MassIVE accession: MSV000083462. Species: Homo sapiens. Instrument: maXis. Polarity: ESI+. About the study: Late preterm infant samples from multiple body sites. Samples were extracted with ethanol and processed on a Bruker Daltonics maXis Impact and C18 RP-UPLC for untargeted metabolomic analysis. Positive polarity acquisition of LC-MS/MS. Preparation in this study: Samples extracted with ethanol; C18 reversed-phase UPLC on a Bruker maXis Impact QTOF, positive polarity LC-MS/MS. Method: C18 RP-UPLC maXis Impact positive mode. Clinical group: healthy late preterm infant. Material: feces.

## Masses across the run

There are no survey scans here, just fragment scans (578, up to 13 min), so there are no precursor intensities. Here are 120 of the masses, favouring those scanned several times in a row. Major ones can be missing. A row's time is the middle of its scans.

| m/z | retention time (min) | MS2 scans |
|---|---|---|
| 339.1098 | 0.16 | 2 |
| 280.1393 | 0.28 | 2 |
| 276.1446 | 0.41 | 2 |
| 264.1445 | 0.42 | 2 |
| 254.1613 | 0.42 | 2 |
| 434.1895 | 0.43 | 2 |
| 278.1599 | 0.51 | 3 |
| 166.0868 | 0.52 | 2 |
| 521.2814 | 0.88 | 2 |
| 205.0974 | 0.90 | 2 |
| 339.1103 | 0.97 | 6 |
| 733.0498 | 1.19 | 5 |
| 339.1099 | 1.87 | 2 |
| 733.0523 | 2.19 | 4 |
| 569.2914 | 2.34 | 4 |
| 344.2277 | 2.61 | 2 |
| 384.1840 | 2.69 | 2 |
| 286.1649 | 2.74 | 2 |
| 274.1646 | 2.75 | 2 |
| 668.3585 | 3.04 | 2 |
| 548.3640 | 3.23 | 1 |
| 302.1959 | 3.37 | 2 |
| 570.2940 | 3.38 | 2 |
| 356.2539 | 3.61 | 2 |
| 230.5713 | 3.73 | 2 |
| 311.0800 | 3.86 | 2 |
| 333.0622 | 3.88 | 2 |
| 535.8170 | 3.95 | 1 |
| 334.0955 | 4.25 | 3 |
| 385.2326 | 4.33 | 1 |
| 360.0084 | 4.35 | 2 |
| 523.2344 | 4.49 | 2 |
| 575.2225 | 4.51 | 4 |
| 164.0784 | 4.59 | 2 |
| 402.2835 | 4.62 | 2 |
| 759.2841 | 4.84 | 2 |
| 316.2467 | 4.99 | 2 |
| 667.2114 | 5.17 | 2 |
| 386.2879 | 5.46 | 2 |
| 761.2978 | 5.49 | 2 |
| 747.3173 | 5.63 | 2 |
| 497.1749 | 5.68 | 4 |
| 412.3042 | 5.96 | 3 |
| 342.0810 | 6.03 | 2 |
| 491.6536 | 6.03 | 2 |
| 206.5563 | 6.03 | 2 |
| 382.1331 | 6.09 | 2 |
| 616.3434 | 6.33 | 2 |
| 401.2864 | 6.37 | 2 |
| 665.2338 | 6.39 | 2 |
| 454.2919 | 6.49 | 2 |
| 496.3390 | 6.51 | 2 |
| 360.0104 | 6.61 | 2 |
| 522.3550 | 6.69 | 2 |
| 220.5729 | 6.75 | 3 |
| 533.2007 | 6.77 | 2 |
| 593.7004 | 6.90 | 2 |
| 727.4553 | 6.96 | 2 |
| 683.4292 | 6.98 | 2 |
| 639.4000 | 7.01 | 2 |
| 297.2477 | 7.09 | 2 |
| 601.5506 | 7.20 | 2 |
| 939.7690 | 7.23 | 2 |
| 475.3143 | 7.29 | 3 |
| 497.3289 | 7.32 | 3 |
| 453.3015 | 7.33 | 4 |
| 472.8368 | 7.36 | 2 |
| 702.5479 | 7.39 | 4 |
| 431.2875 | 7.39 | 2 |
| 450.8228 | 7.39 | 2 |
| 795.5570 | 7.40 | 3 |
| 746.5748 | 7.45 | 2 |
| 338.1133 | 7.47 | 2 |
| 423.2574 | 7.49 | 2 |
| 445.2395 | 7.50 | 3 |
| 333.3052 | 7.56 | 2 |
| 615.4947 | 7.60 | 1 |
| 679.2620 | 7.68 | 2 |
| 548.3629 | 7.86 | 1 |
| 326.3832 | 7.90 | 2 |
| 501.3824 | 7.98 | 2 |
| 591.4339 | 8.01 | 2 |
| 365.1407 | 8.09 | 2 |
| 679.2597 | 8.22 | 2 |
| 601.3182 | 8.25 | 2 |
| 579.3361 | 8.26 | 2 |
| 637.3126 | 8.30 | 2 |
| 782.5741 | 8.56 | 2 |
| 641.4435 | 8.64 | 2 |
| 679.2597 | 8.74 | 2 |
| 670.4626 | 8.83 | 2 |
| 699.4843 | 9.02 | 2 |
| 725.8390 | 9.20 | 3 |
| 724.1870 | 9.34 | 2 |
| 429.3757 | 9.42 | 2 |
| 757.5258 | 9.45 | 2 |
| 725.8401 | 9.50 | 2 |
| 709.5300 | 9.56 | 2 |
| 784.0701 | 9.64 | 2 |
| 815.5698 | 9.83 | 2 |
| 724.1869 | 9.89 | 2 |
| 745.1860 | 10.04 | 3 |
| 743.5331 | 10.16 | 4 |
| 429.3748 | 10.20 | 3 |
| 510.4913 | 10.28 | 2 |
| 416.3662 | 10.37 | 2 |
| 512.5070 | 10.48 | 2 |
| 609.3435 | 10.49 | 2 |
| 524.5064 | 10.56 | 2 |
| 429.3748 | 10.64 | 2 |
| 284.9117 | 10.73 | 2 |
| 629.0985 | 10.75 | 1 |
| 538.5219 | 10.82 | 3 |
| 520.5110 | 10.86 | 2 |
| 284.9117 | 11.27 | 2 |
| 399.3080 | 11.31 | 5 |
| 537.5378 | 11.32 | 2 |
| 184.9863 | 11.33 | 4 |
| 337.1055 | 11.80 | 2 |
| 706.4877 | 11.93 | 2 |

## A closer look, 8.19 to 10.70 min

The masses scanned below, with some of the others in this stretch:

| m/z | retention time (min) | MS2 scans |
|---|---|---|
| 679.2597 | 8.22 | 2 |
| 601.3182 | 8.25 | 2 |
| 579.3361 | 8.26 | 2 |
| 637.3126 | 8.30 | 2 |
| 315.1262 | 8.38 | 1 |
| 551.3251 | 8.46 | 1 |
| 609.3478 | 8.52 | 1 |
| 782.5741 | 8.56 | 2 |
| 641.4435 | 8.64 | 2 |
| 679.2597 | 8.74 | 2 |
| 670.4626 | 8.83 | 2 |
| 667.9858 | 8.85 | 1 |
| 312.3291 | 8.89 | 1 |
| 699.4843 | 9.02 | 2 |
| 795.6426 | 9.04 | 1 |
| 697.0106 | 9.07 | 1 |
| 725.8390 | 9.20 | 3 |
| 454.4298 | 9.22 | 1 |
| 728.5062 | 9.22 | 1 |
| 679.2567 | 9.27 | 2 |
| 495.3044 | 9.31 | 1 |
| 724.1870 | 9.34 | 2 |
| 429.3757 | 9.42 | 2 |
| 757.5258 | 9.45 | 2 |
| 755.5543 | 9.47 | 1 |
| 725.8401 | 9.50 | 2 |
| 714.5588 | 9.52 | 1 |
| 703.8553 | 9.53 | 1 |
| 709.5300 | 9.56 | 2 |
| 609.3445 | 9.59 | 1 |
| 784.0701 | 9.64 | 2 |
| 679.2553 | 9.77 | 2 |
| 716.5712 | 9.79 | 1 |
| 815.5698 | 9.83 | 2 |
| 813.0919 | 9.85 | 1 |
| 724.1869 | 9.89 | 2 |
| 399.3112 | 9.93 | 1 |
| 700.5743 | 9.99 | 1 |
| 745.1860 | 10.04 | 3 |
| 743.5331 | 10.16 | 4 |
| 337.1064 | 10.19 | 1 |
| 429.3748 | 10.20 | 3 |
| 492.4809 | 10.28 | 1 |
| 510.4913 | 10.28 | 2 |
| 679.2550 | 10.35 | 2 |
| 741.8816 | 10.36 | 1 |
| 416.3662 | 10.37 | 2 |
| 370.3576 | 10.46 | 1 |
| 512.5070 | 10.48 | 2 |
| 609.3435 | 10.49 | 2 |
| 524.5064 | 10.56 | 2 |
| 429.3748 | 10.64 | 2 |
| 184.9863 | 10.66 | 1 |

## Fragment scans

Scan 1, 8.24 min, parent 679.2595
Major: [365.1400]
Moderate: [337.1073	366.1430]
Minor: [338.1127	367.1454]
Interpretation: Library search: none. Tentative formulas, best first: C33H43O15+ 0.50.

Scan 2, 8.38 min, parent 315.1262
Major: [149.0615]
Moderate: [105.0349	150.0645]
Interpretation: Likely Diethylene glycol dibenzoate, O=C(OCCOCCOC(=O)c1ccccc1)c1ccccc1 or a close isomer (C18H18O5, [M+H]+). Confidence 0.89.
Fragment ions: 105.0349 = C7H5O+ | 149.0615 = C9H9O2+
Candidates for C18H18O5 [M+H]+, with the chance of each: 45% Diethylene glycol dibenzoate, O=C(OCCOCCOC(=O)c1ccccc1)c1ccccc1 | 55% other

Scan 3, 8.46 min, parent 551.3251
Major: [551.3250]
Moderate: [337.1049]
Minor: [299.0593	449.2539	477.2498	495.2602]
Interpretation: Tentative composition C33H44FN2O4+. This scan alone may not settle the call.

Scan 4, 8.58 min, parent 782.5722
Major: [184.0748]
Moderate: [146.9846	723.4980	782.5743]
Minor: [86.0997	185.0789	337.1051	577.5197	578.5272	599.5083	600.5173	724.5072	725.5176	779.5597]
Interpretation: Composition C42H82NNaO8P+; not identified further. Confidence 0.93. Class: Glycerophospholipids. This scan alone may not settle the call.
Fragment ions: 146.9846 = C4H4O4P+ | 723.4980 = C39H73NaO8P+ | 782.5743 = C42H82NNaO8P+ precursor

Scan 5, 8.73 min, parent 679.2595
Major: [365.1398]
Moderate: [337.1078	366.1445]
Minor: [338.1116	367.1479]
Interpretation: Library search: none. Tentative formulas, best first: C33H43O15+ 0.49.

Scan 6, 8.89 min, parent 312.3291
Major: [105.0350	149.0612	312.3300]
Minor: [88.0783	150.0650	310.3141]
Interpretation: Composition C20H42NO+; not identified further. This scan alone may not settle the call. Much of the strong signal is not assigned to this ion.

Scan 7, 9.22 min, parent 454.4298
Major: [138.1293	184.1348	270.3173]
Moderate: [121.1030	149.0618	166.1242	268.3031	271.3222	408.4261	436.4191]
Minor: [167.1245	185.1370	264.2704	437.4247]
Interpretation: Tentatively 10-(octadecylamino)-10-oxodecanoic acid, CCCCCCCCCCCCCCCCCCNC(=O)CCCCCCCCC(=O)O or a related isomer (C28H55NO3, [M+H]+). Confidence 0.68. Class: Fatty Acyls.
Fragment ions: 121.1030 = C9H13+ | 138.1293 = C9H16N+ | 166.1242 = C10H16NO+ | 184.1348 = C10H18NO2+ | 264.2704 = C18H34N+ | 268.3031 = C18H38N+ | 270.3173 = C18H40N+ | 436.4191 = C28H54NO2+

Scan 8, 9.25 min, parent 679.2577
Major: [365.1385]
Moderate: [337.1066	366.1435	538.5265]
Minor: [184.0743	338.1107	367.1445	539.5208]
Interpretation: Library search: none. Tentative formulas, best first: C31H44NaO15+ 0.14.

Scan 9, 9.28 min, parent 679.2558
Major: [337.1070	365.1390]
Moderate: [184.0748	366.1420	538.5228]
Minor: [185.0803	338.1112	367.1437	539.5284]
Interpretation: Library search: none. Tentative formulas, best first: C31H44NaO15+ 0.13.

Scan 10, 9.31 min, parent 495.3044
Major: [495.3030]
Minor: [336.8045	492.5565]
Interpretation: Composition C29H45NaO3P+; not identified further. Another ion of the same compound would help confirm this.

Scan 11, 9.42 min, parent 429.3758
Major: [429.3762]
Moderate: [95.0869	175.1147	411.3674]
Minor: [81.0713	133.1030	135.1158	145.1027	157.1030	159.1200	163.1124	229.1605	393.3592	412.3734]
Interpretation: Tentatively CCC(CCC(C)C1CCC2C3C(=O)C=C4CC(O)CCC4(C)C3CCC12C)C(C)C or a related isomer (C29H48O2, [M+H]+). Confidence 0.51. Class: Steroids and steroid derivatives.
Fragment ions: 81.0713 = C6H9+ | 95.0869 = C7H11+ | 133.1030 = C10H13+ | 135.1158 = C10H15+ | 145.1027 = C11H13+ | 157.1030 = C12H13+ | 163.1124 = C11H15O+ | 229.1605 = C16H21O+ | 411.3674 = C29H47O+ | 429.3762 = C29H49O2+ precursor
Candidates for C29H48O2 [M+H]+, with the chance of each: 35% CCC(CCC(C)C1CCC2C3C(=O)C=C4CC(O)CCC4(C)C3CCC12C)C(C)C | 7% CCC(CCC(C)C1CCC2C3C(C=O)=C4CC(O)CCC4(C)C3CCC12C)C(C)C | 5% Stigmastane-3,6-dione, CCC(CCC(C)C1CCC2C3CC(=O)C4CC(=O)CCC4(C)C3CCC12C)C(C)C | 53% other

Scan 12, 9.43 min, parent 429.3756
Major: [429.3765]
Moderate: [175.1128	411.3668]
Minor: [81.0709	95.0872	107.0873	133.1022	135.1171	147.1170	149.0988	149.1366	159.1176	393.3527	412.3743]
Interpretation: Tentatively CCC(CCC(C)C1CCC2C3C(=O)C=C4CC(O)CCC4(C)C3CCC12C)C(C)C or a related isomer (C29H48O2, [M+H]+). Confidence 0.50. Class: Steroids and steroid derivatives.
Fragment ions: 81.0709 = C6H9+ | 95.0872 = C7H11+ | 107.0873 = C8H11+ | 133.1022 = C10H13+ | 135.1171 = C10H15+ | 147.1170 = C11H15+ | 159.1176 = C12H15+ | 175.1128 = C12H15O+ | 393.3527 = C29H45+ | 411.3668 = C29H47O+ | 429.3765 = C29H49O2+ precursor
Candidates for C29H48O2 [M+H]+, with the chance of each: 24% CCC(CCC(C)C1CCC2C3C(=O)C=C4CC(O)CCC4(C)C3CCC12C)C(C)C | 10% 6alpha-hydroxystigmast-4-en-3-one, CCC(CCC(C)C1CCC2C3CC(O)C4=CC(=O)CCC4(C)C3CCC12C)C(C)C | 5% CCC(CCC(C)C1CCC2C3C(C=O)=C4CC(O)CCC4(C)C3CCC12C)C(C)C | 61% other

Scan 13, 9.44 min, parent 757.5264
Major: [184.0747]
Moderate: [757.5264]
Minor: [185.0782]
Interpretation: Tentative composition C42H75N2NaO6P+. Another ion of the same compound would help confirm this. Confidence 0.87.

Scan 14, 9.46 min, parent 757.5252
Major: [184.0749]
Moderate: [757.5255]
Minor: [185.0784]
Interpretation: Tentative composition C42H75N2NaO6P+. Another ion of the same compound would help confirm this. Confidence 0.88.

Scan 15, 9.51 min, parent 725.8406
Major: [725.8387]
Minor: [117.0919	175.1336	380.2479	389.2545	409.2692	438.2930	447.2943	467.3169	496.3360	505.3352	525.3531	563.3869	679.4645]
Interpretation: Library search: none. No formula scored well.

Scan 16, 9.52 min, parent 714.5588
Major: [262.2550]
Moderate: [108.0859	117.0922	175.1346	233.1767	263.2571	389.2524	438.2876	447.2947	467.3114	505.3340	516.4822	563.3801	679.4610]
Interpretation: A weak lead: HexCer 34:2;O3, C40H75NO9, [M+H]+. This scan alone may not settle the call. Confidence 0.83.
Fragment ions: 117.0922 = C6H13O2+ | 175.1346 = C9H19O3+ | 233.1767 = C12H25O4+ | 262.2550 = C18H32N+ | 447.2947 = C23H43O8+ | 505.3340 = C26H49O9+ | 516.4822 = C34H62NO2+

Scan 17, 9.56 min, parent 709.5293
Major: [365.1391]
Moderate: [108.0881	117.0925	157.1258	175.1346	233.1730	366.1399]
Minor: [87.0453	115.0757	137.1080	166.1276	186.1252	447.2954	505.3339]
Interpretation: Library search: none. No formula scored well. Small ions: 137.1080 C8H13N2+, 87.0453 C4H7O2+.

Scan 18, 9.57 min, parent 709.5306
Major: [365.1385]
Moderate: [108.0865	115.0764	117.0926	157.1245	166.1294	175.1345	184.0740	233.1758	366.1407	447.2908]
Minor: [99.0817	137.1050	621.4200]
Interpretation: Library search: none. No formula scored well. Small ions: 117.0926 C6H13O2+.

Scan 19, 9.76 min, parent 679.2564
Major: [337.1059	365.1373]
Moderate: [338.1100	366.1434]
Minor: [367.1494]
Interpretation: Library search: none. Tentative formulas, best first: C31H44NaO15+ 0.14.

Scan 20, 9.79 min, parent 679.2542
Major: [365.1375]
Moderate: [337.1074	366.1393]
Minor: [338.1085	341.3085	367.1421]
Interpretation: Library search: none. Tentative formulas, best first: C40H39O10+ 0.20; C33H43O15+ 0.16.

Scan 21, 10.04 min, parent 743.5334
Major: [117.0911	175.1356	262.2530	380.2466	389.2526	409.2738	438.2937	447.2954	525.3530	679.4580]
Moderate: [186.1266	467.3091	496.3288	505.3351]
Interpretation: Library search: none. No formula scored well.

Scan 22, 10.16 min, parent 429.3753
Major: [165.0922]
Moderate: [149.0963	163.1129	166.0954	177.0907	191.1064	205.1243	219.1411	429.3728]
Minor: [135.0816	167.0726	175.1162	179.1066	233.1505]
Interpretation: Tentative composition C29H49O2+. Confidence 0.58.
Fragment ions: 135.0816 = C9H11O+ | 149.0963 = C10H13O+ | 163.1129 = C11H15O+ | 165.0922 = C10H13O2+ | 177.0907 = C11H13O2+ | 179.1066 = C11H15O2+ | 191.1064 = C12H15O2+ | 205.1243 = C13H17O2+ | 429.3728 = C29H49O2+ precursor

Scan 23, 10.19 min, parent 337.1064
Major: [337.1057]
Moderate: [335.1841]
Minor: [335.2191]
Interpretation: Tentative composition C18H18NaO5+. This scan alone may not settle the call.

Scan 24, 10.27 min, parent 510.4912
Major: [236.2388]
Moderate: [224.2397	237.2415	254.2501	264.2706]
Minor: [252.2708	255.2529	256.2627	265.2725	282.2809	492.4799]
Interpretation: A weak lead: Cer 32:1;O2, C32H63NO3, [M+H]+. Confidence 0.61.
Fragment ions: 224.2397 = C15H30N+ | 236.2388 = C16H30N+ | 254.2501 = C16H32NO+ | 264.2706 = C18H34N+ | 282.2809 = C18H36NO+

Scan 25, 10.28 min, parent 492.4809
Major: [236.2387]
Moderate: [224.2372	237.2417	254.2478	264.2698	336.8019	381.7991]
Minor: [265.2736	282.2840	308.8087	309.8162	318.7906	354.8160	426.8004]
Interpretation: Comes out with scan 24, and together they fit one molecule, C32H63NO3, as [M+H]+ there and [M+H-H2O]+ here. That would make the ion C32H62NO2+.
Fragment ions: 224.2372 = C15H30N+ | 236.2387 = C16H30N+ | 254.2478 = C16H32NO+ | 264.2698 = C18H34N+

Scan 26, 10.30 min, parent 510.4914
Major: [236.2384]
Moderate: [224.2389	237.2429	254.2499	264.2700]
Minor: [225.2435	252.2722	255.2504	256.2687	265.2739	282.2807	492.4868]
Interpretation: Likely the lipid Cer 32:1;O2 (C32H63NO3, [M+H]+). Confidence 0.83.
Fragment ions: 224.2389 = C15H30N+ | 236.2384 = C16H30N+ | 254.2499 = C16H32NO+ | 264.2700 = C18H34N+

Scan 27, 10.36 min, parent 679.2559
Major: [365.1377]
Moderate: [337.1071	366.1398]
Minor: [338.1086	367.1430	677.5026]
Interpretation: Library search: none. Tentative formulas, best first: C33H43O15+ 0.28; C31H44NaO15+ 0.11; C28H43N2O17+ 0.08.

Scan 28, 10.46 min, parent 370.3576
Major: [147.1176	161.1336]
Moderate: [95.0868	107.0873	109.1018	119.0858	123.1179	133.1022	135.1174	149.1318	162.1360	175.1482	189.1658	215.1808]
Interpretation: Tentative composition C27H45+. What was isolated is the M+1 isotope of that ion. Confidence 0.53.

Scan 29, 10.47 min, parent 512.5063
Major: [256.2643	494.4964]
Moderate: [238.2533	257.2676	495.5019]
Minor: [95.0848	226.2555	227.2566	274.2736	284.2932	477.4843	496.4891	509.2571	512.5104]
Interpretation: C32H66NO3+; most likely C32H65NO3 as [M+H]+. No structure assigned. Confidence 0.99. Class: Sphingolipids.
Fragment ions: 95.0848 = C7H11+ | 226.2555 = C15H32N+ | 238.2533 = C16H32N+ | 256.2643 = C16H34NO+ | 274.2736 = C16H36NO2+ | 284.2932 = C18H38NO+ | 494.4964 = C32H64NO2+ | 512.5104 = C32H66NO3+ precursor

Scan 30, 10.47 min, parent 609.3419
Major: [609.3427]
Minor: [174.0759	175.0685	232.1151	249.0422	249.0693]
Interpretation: Tentative composition C34H50NaO8+. This scan alone may not settle the call.

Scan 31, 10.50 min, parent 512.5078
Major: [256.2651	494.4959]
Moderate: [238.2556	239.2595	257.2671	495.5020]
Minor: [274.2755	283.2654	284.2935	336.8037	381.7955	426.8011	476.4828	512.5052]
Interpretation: C32H66NO3+; most likely C32H65NO3 as [M+H]+. No structure assigned. Confidence 0.98. Class: Sphingolipids.
Fragment ions: 238.2556 = C16H32N+ | 256.2651 = C16H34NO+ | 274.2755 = C16H36NO2+ | 283.2654 = C18H35O2+ | 284.2935 = C18H38NO+ | 476.4828 = C32H62NO+ | 494.4959 = C32H64NO2+ | 512.5052 = C32H66NO3+ precursor

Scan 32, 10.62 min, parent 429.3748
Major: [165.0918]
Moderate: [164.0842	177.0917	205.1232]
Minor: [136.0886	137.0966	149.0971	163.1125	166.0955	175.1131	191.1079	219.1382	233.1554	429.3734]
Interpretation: C29H49O2+; most likely C29H48O2 as [M+H]+. No structure assigned. Confidence 0.74. Class: Prenol lipids.
Fragment ions: 137.0966 = C9H13O+ | 149.0971 = C10H13O+ | 163.1125 = C11H15O+ | 165.0918 = C10H13O2+ | 177.0917 = C11H13O2+ | 191.1079 = C12H15O2+ | 205.1232 = C13H17O2+ | 219.1382 = C14H19O2+ | 429.3734 = C29H49O2+ precursor

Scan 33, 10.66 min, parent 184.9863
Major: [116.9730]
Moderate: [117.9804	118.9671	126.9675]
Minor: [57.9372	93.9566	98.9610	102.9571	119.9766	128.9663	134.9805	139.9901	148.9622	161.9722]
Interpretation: Reads as inorganic or metal-containing ion. Confidence 0.80.

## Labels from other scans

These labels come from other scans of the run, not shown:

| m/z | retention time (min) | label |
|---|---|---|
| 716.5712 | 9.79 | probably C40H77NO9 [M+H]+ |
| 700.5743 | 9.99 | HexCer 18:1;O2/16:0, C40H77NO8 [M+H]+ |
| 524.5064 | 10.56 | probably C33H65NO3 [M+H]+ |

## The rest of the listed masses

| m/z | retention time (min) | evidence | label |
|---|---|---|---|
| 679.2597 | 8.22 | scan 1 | not assigned |
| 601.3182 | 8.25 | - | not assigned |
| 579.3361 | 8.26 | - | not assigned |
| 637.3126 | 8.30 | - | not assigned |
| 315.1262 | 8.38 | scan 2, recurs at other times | likely Diethylene glycol dibenzoate or an isomer, C18H18O5 [M+H]+, usually a lab contaminant (perhaps background, or a peak's tail) |
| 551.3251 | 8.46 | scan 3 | tentatively C33H44FN2O4+ |
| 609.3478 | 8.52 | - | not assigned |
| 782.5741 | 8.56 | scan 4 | probably C42H82NNaO8P+ |
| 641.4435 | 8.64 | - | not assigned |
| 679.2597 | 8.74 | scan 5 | not assigned |
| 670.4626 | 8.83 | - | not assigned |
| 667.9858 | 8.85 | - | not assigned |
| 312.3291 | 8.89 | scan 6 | probably C20H42NO+ (the spectrum may be mixed) |
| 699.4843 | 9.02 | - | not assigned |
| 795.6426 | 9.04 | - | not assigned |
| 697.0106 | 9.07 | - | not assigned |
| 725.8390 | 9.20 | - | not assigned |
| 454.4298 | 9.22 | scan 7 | tentatively 10-(octadecylamino)-10-oxodecanoic acid or an isomer, C28H55NO3 [M+H]+, usually a lab contaminant |
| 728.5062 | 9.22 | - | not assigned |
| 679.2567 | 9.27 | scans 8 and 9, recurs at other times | not assigned (perhaps background, or a peak's tail) |
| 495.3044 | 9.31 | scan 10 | probably C29H45NaO3P+ |
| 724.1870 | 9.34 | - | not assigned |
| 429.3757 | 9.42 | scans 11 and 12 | tentatively CCC(CCC(C)C1CCC2C3C(=O)C=C4CC(O)CCC4(C)C3CCC12C)C(C)C or an isomer, C29H48O2 [M+H]+ |
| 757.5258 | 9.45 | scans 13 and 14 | tentatively C42H75N2NaO6P+ |
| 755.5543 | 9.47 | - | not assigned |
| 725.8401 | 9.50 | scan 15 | not assigned |
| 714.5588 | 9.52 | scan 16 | tentatively HexCer 34:2;O3, C40H75NO9 [M+H]+ |
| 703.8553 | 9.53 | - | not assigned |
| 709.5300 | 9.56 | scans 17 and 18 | not assigned |
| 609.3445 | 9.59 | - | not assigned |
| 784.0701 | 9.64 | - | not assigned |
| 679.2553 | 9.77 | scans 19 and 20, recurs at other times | not assigned (perhaps background, or a peak's tail) |
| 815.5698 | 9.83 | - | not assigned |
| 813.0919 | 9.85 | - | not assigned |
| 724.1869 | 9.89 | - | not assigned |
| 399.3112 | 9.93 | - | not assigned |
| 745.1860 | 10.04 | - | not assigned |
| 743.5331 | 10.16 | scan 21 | not assigned |
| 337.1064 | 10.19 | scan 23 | tentatively C18H18NaO5+ |
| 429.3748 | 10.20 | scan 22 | tentatively C29H49O2+ |
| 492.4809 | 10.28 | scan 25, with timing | probably [M+H-H2O]+ of the molecule that gives 510.4913 (likely Cer 32:1;O2) |
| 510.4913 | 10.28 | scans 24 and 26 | likely Cer 32:1;O2, C32H63NO3 [M+H]+ |
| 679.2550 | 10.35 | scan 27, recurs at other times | not assigned (perhaps background, or a peak's tail) |
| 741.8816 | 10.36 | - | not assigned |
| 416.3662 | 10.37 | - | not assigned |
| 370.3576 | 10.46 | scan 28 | perhaps an isotope peak of C27H45+ |
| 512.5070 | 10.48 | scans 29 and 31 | probably C32H65NO3 [M+H]+ |
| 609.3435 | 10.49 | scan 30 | tentatively C34H50NaO8+ |
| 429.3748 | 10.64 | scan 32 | probably C29H48O2 [M+H]+ |
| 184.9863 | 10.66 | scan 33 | probably an inorganic or metal-containing ion |

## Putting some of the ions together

- At 10.28 min, 2 masses probably come from one molecule, likely Cer 32:1;O2 (C32H63NO3): 510.4913 [M+H]+ and 492.4809 [M+H-H2O]+.